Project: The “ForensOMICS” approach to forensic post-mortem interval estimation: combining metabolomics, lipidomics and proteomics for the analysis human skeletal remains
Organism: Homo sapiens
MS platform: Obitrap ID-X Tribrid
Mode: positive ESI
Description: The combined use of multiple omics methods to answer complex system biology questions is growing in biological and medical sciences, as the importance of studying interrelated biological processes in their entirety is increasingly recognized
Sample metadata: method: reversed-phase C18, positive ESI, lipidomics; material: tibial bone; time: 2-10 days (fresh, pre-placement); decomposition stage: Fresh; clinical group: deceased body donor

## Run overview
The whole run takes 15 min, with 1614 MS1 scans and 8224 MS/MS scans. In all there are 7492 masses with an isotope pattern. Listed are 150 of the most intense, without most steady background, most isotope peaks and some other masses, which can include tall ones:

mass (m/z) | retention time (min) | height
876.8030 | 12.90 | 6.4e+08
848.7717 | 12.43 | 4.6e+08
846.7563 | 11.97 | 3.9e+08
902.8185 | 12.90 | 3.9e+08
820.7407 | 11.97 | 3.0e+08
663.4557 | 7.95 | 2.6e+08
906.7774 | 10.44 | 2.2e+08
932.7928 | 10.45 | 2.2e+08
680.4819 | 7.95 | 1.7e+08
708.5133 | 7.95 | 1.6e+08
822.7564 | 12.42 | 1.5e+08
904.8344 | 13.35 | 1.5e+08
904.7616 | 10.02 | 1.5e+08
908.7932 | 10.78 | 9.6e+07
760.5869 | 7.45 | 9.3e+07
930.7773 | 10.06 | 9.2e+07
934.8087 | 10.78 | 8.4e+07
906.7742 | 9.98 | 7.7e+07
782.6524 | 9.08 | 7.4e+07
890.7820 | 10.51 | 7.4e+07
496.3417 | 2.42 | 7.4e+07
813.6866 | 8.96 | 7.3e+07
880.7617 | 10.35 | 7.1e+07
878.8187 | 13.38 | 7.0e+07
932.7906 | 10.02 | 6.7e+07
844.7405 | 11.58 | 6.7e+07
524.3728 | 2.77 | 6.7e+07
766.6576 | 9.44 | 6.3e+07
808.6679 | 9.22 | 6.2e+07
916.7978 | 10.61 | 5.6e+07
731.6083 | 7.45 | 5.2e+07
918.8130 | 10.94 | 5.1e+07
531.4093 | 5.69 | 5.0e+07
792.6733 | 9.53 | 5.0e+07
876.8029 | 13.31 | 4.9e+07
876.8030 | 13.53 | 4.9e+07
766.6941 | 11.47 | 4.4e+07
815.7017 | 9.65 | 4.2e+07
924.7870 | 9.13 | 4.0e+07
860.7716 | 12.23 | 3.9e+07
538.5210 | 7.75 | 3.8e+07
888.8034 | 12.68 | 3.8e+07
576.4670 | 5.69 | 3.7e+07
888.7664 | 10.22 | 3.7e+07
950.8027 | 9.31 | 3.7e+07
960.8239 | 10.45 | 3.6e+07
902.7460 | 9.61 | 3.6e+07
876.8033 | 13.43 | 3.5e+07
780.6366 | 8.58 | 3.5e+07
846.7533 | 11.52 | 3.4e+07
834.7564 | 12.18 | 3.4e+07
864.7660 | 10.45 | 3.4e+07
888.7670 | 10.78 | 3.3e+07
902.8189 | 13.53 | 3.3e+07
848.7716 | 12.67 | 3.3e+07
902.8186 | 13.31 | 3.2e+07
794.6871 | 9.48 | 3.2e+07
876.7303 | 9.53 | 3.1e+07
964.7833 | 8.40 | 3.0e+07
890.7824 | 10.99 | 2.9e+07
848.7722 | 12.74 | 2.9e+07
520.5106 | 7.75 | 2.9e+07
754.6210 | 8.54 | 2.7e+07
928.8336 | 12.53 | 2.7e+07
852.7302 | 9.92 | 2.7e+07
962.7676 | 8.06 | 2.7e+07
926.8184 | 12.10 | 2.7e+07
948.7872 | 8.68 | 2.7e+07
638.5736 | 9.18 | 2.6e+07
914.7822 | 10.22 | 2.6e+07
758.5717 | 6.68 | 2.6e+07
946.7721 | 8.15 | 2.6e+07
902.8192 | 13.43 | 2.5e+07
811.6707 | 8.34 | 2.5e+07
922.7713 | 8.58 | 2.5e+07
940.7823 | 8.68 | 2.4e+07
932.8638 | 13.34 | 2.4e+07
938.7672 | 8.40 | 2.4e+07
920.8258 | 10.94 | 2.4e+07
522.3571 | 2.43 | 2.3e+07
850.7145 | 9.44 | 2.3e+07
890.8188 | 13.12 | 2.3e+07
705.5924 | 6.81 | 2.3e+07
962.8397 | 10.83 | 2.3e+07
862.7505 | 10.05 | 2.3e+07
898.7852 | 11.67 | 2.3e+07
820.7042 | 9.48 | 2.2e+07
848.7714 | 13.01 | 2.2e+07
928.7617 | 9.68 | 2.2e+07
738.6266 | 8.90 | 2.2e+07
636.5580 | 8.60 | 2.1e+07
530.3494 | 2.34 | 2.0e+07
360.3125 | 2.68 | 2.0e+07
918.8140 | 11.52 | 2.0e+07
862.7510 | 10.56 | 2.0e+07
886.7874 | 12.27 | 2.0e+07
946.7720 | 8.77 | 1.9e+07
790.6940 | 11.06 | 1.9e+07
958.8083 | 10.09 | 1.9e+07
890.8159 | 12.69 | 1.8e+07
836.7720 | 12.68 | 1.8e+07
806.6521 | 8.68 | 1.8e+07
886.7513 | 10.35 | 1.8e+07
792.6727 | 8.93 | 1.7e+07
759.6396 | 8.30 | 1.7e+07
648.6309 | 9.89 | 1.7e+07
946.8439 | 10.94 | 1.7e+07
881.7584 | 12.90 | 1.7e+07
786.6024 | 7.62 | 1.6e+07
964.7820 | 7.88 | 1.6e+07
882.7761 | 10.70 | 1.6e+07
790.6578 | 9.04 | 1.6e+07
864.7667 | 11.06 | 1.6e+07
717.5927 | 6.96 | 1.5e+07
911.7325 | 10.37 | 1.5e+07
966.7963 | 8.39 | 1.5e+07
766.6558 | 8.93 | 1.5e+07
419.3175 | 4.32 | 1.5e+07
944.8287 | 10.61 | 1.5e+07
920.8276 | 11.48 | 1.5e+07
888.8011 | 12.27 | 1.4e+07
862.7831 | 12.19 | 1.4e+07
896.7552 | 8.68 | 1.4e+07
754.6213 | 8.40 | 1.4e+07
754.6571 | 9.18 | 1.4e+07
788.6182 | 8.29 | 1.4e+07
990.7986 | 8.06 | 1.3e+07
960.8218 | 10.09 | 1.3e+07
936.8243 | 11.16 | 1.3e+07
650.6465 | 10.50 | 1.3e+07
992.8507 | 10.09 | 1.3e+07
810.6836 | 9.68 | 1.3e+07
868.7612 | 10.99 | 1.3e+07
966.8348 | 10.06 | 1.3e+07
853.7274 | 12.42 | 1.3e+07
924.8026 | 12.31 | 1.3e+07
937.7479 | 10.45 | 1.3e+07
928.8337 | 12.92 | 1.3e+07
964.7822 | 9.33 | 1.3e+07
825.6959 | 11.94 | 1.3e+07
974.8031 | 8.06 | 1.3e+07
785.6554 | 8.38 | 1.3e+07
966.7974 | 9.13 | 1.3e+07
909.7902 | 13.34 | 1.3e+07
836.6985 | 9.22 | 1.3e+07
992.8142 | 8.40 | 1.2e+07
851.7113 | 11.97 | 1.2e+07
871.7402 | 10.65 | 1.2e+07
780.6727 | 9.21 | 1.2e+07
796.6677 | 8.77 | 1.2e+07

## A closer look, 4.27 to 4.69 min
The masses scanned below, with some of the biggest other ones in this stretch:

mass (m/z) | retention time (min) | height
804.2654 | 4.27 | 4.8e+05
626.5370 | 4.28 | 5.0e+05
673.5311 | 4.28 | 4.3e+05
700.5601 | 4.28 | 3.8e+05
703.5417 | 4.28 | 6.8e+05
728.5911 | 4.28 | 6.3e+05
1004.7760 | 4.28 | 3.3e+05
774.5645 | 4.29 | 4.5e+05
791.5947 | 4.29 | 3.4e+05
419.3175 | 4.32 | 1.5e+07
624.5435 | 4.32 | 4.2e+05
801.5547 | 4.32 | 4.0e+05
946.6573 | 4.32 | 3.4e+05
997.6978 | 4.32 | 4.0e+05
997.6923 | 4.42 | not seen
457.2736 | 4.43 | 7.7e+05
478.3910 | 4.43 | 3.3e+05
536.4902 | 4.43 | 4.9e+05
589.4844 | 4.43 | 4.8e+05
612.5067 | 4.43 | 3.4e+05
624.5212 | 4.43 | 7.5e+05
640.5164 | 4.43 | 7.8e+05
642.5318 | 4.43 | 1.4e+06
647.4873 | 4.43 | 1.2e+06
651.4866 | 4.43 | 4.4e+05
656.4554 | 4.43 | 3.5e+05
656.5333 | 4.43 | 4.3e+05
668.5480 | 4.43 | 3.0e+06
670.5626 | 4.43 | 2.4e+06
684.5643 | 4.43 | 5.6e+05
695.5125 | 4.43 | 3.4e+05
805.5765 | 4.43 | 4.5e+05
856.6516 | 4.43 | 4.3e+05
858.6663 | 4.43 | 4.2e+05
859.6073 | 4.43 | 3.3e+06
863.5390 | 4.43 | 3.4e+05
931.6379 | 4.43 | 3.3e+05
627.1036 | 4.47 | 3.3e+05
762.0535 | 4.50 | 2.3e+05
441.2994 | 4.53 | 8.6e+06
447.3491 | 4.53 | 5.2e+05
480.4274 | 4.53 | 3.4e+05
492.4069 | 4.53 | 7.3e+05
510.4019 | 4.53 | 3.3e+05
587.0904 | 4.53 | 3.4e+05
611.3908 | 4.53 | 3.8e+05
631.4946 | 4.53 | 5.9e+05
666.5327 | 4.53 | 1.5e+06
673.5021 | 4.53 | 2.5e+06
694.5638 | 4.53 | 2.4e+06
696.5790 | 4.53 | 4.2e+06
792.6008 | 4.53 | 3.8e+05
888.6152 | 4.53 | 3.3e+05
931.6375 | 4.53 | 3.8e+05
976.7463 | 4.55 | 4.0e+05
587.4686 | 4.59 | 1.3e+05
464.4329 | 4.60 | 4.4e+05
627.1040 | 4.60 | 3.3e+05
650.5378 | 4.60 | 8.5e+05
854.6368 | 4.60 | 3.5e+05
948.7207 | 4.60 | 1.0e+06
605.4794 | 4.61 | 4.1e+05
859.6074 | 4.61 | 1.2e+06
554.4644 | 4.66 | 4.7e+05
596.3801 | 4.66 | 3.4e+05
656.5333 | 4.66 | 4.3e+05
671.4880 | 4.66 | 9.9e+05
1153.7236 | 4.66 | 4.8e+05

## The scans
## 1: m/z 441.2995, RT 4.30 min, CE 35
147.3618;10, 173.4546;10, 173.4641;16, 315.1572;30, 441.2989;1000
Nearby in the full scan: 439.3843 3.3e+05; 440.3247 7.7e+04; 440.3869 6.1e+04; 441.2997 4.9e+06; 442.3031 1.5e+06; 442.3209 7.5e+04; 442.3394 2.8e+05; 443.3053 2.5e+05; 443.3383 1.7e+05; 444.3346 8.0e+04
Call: Composition C26H42NaO4+; not identified further. A better scan would help confirm this.

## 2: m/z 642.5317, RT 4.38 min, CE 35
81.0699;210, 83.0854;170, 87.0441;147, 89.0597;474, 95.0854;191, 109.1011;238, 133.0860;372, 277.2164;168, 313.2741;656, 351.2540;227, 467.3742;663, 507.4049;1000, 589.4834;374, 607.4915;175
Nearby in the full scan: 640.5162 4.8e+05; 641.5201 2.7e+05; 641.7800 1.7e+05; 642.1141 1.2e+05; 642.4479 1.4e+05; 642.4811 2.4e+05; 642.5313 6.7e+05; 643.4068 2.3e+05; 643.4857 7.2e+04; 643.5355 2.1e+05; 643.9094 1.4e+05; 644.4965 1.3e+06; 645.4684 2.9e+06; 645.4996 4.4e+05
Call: Assigned ions: 589.4834 C37H65O5+, 467.3742 C28H51O5+, 313.2741 C19H37O3+, 109.1011 C8H13+. Best ion formula, uncertain: C37H72NO7+.

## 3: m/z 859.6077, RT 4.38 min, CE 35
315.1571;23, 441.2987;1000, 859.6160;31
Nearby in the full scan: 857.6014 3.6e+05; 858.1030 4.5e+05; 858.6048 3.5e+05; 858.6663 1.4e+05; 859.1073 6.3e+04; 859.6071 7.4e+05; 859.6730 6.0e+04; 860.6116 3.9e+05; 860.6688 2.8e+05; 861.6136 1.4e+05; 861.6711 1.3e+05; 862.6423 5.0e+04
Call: Composition C52H84NaO8+; not identified further. Class: Benzene and substituted derivatives.

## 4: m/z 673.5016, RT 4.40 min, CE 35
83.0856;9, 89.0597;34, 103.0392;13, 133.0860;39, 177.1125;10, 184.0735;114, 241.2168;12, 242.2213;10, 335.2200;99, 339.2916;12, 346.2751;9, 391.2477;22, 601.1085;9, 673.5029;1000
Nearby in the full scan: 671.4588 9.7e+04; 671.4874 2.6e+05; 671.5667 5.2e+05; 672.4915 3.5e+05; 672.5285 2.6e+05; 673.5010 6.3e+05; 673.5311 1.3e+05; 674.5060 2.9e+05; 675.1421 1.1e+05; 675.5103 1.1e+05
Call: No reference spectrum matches. No confident formula. Fragments with one fitting formula: 103.0392 C4H7O3+, 89.0597 C4H9O2+, 83.0856 C6H11+.

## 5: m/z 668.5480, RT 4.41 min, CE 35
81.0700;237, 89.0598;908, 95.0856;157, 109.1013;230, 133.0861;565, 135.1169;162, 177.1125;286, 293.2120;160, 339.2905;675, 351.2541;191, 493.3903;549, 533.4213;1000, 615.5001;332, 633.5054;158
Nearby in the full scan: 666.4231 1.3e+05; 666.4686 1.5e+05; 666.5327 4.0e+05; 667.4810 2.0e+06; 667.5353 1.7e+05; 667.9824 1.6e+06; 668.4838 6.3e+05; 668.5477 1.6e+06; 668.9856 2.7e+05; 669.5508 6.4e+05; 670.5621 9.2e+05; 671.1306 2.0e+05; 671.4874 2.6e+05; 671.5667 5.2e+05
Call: Likely formula C39H70O7 ([M+NH4]+, ion C39H74NO7+). A better scan would help confirm this. The spectrum may be mixed.

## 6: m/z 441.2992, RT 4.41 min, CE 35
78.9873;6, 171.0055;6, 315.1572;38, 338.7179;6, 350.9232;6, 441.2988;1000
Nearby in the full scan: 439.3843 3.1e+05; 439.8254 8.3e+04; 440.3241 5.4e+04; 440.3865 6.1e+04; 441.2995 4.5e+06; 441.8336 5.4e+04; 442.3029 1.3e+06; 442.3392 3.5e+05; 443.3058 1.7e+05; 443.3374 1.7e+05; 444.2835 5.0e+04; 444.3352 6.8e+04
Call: Composition C26H42NaO4+; not identified further. Class: Benzene and substituted derivatives.

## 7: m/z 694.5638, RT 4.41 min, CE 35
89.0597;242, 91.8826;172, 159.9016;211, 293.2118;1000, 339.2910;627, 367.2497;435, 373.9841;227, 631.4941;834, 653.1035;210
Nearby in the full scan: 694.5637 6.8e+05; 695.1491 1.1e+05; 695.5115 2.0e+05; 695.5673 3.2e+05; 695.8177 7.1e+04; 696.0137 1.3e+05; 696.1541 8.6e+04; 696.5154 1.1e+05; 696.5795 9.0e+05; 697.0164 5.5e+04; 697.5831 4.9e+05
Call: Peaks explained: 631.4941 C39H67O6+, 367.2497 C21H35O5+, 339.2910 C21H39O3+, 293.2118 C18H29O3+. Ion C41H76NO7+; neutral C41H75NO7, RDBE 5; structure open.

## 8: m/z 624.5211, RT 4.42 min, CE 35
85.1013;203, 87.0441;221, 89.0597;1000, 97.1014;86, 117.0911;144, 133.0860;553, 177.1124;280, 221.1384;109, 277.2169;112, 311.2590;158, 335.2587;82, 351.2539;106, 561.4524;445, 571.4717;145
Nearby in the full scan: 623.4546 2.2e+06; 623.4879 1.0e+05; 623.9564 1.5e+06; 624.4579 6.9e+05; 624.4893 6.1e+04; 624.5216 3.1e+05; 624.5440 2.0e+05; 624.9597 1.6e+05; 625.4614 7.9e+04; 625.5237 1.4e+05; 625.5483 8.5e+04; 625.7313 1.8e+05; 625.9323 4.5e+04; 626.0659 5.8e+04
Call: Fragments: 571.4717 C37H63O4+, 561.4524 C35H61O5+, 311.2590 C19H35O3+, 117.0911 C6H13O2+, 87.0441 C4H7O2+, 85.1013 C6H13+. Best ion formula, uncertain: C37H70NO6+. The spectrum may be mixed.

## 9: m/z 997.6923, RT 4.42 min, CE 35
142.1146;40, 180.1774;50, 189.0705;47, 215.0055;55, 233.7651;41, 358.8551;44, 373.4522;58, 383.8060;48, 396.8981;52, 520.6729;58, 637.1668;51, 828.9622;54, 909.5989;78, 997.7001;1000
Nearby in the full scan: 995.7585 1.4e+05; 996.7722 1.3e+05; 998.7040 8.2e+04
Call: Best ion formula, uncertain: C57H98NaO12+. Another ion of the same compound would help confirm this.

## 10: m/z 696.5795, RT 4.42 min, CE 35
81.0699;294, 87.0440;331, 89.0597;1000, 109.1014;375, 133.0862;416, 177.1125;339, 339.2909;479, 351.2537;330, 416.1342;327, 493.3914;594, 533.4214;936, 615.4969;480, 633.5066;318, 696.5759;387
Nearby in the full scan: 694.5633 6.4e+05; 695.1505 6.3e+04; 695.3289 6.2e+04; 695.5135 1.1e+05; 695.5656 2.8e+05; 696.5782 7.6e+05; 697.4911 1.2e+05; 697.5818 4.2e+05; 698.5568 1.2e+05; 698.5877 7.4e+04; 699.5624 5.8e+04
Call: Likely formula C41H74O7 ([M+NH4]+, ion C41H78NO7+). A better scan would help confirm this.

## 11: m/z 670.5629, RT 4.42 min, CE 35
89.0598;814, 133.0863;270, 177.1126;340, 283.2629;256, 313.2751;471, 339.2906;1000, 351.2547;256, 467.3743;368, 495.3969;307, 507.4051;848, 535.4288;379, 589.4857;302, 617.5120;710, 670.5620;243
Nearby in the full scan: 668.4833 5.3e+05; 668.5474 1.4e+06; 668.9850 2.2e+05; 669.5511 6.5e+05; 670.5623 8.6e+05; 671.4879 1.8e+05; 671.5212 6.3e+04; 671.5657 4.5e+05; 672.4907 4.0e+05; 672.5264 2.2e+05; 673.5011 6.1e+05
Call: Best ion formula, uncertain: C39H76NO7+.

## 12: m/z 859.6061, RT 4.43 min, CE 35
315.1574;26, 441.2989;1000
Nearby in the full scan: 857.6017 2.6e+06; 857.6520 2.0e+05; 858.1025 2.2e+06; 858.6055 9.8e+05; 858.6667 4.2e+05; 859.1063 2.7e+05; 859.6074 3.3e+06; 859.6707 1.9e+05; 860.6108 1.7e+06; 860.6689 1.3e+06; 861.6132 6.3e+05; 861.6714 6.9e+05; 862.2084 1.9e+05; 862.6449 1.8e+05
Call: Composition C52H84NaO8+; not identified further. Class: Benzene and substituted derivatives.

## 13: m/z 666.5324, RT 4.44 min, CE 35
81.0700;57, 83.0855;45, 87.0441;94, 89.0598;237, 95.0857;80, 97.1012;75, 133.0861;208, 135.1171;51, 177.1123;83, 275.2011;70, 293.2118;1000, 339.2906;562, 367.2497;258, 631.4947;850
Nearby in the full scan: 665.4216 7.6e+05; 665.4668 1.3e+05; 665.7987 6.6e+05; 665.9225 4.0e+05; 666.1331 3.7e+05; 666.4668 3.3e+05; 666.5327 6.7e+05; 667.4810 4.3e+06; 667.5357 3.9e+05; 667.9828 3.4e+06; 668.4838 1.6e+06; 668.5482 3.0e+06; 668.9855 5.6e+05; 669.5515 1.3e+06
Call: Fragment formulas: 631.4947 C39H67O6+, 367.2497 C21H35O5+, 339.2906 C21H39O3+, 293.2118 C18H29O3+, 95.0857 C7H11+, 87.0441 C4H7O2+. Likely formula C39H68O7 ([M+NH4]+, ion C39H72NO7+). The spectrum may be mixed.

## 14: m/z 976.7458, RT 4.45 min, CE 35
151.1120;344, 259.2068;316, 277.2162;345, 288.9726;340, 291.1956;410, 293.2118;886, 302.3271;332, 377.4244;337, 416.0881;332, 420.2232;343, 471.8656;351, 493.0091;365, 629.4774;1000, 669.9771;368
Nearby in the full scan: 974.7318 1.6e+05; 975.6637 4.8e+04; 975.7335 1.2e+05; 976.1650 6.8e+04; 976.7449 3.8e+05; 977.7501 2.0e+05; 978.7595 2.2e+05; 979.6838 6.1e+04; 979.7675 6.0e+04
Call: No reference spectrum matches. No confident formula. Fragments with one fitting formula: 151.1120 C10H15O+.

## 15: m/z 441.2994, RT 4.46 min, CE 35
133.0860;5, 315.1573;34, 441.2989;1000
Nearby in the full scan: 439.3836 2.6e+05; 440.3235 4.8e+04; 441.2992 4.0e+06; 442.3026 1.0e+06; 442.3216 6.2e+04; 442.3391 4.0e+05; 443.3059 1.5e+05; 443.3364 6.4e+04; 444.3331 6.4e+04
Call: Composition C26H42NaO4+; not identified further. A better scan would help confirm this.
Structure candidates for C26H42O4 [M+Na]+, most likely first: Diisononyl phthalate, CC(C)CCCCCCOC(=O)c1ccccc1C(=O)OCCCCCCC(C)C 26% | Bis(3,5,5-trimethylhexyl) phthalate, CC(CCOC(=O)c1ccccc1C(=O)OCCC(C)CC(C)(C)C)CC(C)(C)C 7% | CCC(C)CCCCCOC(=O)c1ccccc1C(=O)OCC(C)CCC(C)CC 3% | bis(2-methyloctyl) benzene-1,2-dicarboxylate, CCCCCCC(C)COC(=O)c1ccccc1C(=O)OCC(C)CCCCCC 3% | not listed 61%

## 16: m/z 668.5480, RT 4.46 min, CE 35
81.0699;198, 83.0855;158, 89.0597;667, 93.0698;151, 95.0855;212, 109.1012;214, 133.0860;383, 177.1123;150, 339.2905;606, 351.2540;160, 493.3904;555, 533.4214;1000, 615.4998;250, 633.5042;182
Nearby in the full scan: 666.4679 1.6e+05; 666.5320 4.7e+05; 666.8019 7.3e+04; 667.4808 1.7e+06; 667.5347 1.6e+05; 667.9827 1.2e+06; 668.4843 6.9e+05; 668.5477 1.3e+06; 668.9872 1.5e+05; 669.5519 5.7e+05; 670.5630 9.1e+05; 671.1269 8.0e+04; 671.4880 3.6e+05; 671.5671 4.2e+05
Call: Likely formula C39H70O7 ([M+NH4]+, ion C39H74NO7+). A better scan would help confirm this. The spectrum may be mixed.

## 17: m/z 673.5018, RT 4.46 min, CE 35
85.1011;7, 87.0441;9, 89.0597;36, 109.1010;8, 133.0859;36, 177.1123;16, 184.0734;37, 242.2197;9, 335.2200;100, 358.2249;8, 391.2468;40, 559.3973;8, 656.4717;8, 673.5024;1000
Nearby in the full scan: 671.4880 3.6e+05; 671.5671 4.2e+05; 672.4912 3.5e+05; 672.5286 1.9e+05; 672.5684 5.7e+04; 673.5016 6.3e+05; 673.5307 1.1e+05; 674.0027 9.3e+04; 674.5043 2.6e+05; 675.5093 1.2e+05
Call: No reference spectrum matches. No confident formula. Fragments with one fitting formula: 109.1010 C8H13+, 89.0597 C4H9O2+, 87.0441 C4H7O2+, 85.1011 C6H13+.

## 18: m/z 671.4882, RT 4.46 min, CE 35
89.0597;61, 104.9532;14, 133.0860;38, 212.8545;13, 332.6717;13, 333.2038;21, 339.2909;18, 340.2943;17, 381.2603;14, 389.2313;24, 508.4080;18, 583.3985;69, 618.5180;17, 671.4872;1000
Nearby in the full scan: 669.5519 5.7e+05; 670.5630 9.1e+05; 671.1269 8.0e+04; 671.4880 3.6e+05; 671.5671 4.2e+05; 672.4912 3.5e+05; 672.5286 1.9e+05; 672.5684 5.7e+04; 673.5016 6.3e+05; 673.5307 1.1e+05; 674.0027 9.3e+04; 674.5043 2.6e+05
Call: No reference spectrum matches. No confident formula. Fragments with one fitting formula: 89.0597 C4H9O2+. The spectrum may be mixed.

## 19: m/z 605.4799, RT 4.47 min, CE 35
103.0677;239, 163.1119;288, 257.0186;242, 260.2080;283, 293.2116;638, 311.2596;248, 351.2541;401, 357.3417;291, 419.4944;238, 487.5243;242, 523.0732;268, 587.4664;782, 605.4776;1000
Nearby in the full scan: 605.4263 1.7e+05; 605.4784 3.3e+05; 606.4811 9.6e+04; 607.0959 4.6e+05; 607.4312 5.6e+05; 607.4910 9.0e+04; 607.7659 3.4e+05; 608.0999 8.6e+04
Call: Best ion formula, uncertain: C37H65O6+. A better scan would help confirm this.

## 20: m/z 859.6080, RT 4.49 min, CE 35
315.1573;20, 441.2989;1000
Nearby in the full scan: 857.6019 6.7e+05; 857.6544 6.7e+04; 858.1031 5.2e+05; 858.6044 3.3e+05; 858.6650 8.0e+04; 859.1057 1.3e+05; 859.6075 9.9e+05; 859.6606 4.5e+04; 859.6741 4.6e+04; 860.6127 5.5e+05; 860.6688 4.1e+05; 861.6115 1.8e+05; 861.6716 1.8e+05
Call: Composition C52H84NaO8+; not identified further.

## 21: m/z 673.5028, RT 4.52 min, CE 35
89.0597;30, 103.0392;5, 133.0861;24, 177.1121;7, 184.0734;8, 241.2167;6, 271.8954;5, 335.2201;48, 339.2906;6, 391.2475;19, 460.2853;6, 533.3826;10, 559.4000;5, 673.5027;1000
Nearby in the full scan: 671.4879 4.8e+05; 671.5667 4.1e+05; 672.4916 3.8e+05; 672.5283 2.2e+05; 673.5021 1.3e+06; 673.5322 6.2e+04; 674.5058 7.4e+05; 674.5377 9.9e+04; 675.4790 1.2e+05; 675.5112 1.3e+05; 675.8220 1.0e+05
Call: Fragments: 391.2475 C23H35O5+, 339.2906 C21H39O3+, 335.2201 C18H32NaO4+. Best ion formula, uncertain: C39H70NaO7+.

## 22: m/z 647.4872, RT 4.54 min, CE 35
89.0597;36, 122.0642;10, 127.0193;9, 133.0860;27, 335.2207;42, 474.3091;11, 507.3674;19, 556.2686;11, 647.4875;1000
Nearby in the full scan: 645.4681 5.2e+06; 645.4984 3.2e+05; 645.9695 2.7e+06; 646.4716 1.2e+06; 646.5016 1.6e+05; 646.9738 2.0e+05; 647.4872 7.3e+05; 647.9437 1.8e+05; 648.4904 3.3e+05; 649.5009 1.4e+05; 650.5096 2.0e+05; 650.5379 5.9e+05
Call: Likely formula C37H68O7 ([M+Na]+, ion C37H68NaO7+). Class: Glycerolipids. A better scan would help confirm this.

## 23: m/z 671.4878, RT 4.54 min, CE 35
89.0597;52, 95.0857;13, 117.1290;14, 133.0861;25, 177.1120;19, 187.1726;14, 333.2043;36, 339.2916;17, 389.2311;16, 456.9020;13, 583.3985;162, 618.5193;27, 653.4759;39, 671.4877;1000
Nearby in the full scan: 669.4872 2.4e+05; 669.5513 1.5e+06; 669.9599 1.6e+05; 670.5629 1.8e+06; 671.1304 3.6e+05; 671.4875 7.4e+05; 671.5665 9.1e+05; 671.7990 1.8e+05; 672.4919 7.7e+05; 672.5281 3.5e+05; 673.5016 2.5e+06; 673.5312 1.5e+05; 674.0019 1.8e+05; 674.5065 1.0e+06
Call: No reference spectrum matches. No confident formula. Fragments with one fitting formula: 95.0857 C7H11+, 89.0597 C4H9O2+. The spectrum may be mixed.

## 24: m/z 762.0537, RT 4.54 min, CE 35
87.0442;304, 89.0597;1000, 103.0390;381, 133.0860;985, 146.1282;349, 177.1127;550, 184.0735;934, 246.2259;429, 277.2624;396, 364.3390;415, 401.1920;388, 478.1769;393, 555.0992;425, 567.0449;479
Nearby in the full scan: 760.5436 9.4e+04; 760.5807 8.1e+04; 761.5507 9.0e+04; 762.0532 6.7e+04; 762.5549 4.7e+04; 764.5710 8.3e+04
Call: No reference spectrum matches. No confident formula. Fragments with one fitting formula: 103.0390 C4H7O3+, 89.0597 C4H9O2+, 87.0442 C4H7O2+. The spectrum may be mixed.

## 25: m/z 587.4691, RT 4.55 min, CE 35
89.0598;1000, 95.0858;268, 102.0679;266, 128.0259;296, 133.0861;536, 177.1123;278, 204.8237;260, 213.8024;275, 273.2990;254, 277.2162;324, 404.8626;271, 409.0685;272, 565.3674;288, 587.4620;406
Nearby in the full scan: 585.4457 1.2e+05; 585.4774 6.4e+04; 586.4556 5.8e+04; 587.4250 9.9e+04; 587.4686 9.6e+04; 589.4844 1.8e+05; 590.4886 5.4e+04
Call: Best ion formula, uncertain: C37H63O5+. A better scan would help confirm this. The spectrum may be mixed.

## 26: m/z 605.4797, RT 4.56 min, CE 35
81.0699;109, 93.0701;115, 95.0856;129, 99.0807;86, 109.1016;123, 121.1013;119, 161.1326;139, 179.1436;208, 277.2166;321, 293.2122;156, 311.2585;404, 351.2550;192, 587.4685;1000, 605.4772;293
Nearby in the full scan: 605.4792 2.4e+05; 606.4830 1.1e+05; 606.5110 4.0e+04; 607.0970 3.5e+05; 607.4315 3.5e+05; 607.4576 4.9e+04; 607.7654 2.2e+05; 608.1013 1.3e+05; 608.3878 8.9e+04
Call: Assigned product ions: 587.4685 C37H63O5+, 311.2585 C19H35O3+, 277.2166 C18H29O2+. Composition C37H65O6+; not identified further. Class: Glycerolipids.

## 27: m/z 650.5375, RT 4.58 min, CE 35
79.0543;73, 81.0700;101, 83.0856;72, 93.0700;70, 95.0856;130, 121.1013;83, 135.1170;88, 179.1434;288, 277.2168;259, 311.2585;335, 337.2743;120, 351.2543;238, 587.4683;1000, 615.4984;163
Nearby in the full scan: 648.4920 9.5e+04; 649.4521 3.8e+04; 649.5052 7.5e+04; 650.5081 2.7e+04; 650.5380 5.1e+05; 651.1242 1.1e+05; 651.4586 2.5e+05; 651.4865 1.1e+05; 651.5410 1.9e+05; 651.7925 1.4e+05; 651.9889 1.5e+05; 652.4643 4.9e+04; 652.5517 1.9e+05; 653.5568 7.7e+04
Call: Fragments: 587.4683 C37H63O5+, 311.2585 C19H35O3+, 277.2168 C18H29O2+, 179.1434 C12H19O+. Likely formula C39H68O6 ([M+NH4]+, ion C39H72NO6+).

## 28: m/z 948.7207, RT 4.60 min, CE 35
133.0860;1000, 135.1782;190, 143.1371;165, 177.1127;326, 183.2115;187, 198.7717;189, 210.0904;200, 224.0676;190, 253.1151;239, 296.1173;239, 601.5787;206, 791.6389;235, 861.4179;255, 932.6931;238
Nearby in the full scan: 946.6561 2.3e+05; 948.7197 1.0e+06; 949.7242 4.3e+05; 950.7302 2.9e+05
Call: Best ion formula, uncertain: C48H102NO16+. A better scan would help confirm this.

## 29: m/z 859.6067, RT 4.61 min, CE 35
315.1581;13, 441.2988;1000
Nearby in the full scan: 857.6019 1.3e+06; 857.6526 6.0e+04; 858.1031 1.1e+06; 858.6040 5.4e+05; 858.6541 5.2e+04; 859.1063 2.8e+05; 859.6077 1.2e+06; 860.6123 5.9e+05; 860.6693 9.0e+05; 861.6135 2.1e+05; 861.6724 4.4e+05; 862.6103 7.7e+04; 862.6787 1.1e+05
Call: Composition C52H84NaO8+; not identified further. Class: Benzene and substituted derivatives.

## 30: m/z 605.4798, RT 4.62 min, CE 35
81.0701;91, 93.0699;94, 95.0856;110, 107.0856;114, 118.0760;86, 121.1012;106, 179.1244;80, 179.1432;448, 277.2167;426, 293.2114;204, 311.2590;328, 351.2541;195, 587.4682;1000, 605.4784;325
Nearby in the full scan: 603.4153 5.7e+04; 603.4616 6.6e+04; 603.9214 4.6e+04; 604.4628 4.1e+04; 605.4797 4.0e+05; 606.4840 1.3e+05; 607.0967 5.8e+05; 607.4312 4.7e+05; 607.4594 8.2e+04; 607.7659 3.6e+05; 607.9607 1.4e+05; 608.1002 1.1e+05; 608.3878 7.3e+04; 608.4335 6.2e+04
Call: Peaks explained: 587.4682 C37H63O5+, 311.2590 C19H35O3+, 277.2167 C18H29O2+, 179.1432 C12H19O+. Likely formula C37H64O6 ([M+H]+, ion C37H65O6+). Class: Glycerolipids.

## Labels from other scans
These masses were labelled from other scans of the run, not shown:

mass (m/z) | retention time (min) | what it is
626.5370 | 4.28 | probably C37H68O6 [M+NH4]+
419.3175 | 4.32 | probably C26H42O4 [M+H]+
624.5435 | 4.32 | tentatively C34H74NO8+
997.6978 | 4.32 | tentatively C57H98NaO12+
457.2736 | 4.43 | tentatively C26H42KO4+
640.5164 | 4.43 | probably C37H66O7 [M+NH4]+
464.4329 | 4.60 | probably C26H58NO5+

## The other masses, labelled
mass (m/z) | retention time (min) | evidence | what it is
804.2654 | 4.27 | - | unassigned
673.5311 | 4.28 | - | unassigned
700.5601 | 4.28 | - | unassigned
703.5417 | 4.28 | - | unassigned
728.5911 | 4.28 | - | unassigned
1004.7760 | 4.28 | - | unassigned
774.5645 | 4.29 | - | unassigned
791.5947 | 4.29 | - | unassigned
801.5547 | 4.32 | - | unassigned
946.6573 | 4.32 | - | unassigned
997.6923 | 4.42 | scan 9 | tentatively C57H98NaO12+ (not in the survey scan, so doubtful)
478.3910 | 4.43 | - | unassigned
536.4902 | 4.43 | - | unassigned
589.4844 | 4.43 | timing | probably an in-source fragment of the molecule that gives 670.5626 (tentatively C39H76NO7+)
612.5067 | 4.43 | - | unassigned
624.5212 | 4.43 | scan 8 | tentatively C37H70NO6+ (the spectrum may be mixed)
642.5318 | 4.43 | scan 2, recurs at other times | tentatively C37H72NO7+ (perhaps background, or a peak's tail)
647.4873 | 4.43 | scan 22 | probably C37H68O7 [M+Na]+
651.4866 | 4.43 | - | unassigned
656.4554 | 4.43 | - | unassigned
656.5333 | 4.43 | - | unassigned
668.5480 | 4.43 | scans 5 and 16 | probably C39H70O7 [M+NH4]+ (the spectrum may be mixed)
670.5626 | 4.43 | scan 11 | tentatively C39H76NO7+
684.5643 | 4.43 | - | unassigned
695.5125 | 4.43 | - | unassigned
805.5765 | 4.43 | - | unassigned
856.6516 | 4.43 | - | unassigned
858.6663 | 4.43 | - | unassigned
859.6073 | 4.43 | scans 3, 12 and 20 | C52H84NaO8+
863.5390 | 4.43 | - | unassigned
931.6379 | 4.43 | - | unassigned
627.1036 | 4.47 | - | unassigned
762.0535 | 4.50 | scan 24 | unassigned
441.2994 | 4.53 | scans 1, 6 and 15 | probably C26H42NaO4+
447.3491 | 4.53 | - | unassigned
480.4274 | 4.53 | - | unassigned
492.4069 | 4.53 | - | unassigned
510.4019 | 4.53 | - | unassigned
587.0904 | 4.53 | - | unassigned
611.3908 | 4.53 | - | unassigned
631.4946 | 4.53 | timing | probably [M+H-H2O]+ of the molecule that gives 666.5327 (C39H68O7)
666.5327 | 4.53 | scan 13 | probably C39H68O7 [M+NH4]+ (the spectrum may be mixed)
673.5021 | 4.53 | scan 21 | tentatively C39H70NaO7+
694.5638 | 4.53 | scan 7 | C41H76NO7+
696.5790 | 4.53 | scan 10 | probably C41H74O7 [M+NH4]+
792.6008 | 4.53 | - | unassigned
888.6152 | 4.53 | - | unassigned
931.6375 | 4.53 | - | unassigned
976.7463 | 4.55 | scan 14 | unassigned
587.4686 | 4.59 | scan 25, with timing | C37H63O5+, probably an in-source fragment of the molecule that gives 650.5378 (C39H68O6)
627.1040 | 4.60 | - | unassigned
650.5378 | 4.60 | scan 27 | probably C39H68O6 [M+NH4]+
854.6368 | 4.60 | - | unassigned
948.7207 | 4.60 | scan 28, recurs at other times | tentatively C48H102NO16+ (perhaps background, or a peak's tail)
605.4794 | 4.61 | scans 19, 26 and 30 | probably C37H64O6 [M+H]+
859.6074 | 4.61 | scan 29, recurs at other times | C52H84NaO8+ (perhaps background, or a peak's tail)
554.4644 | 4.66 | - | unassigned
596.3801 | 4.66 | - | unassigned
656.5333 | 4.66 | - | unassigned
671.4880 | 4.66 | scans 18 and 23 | unassigned
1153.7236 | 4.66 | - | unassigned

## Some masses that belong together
- At 4.53 min, 2 masses probably come from one molecule, C39H68O7: 666.5327 [M+NH4]+ and 631.4946 [M+H-H2O]+.
- At 4.60 min, 2 masses probably come from one molecule, C39H68O6: 650.5378 [M+NH4]+ and 587.4686 fragment.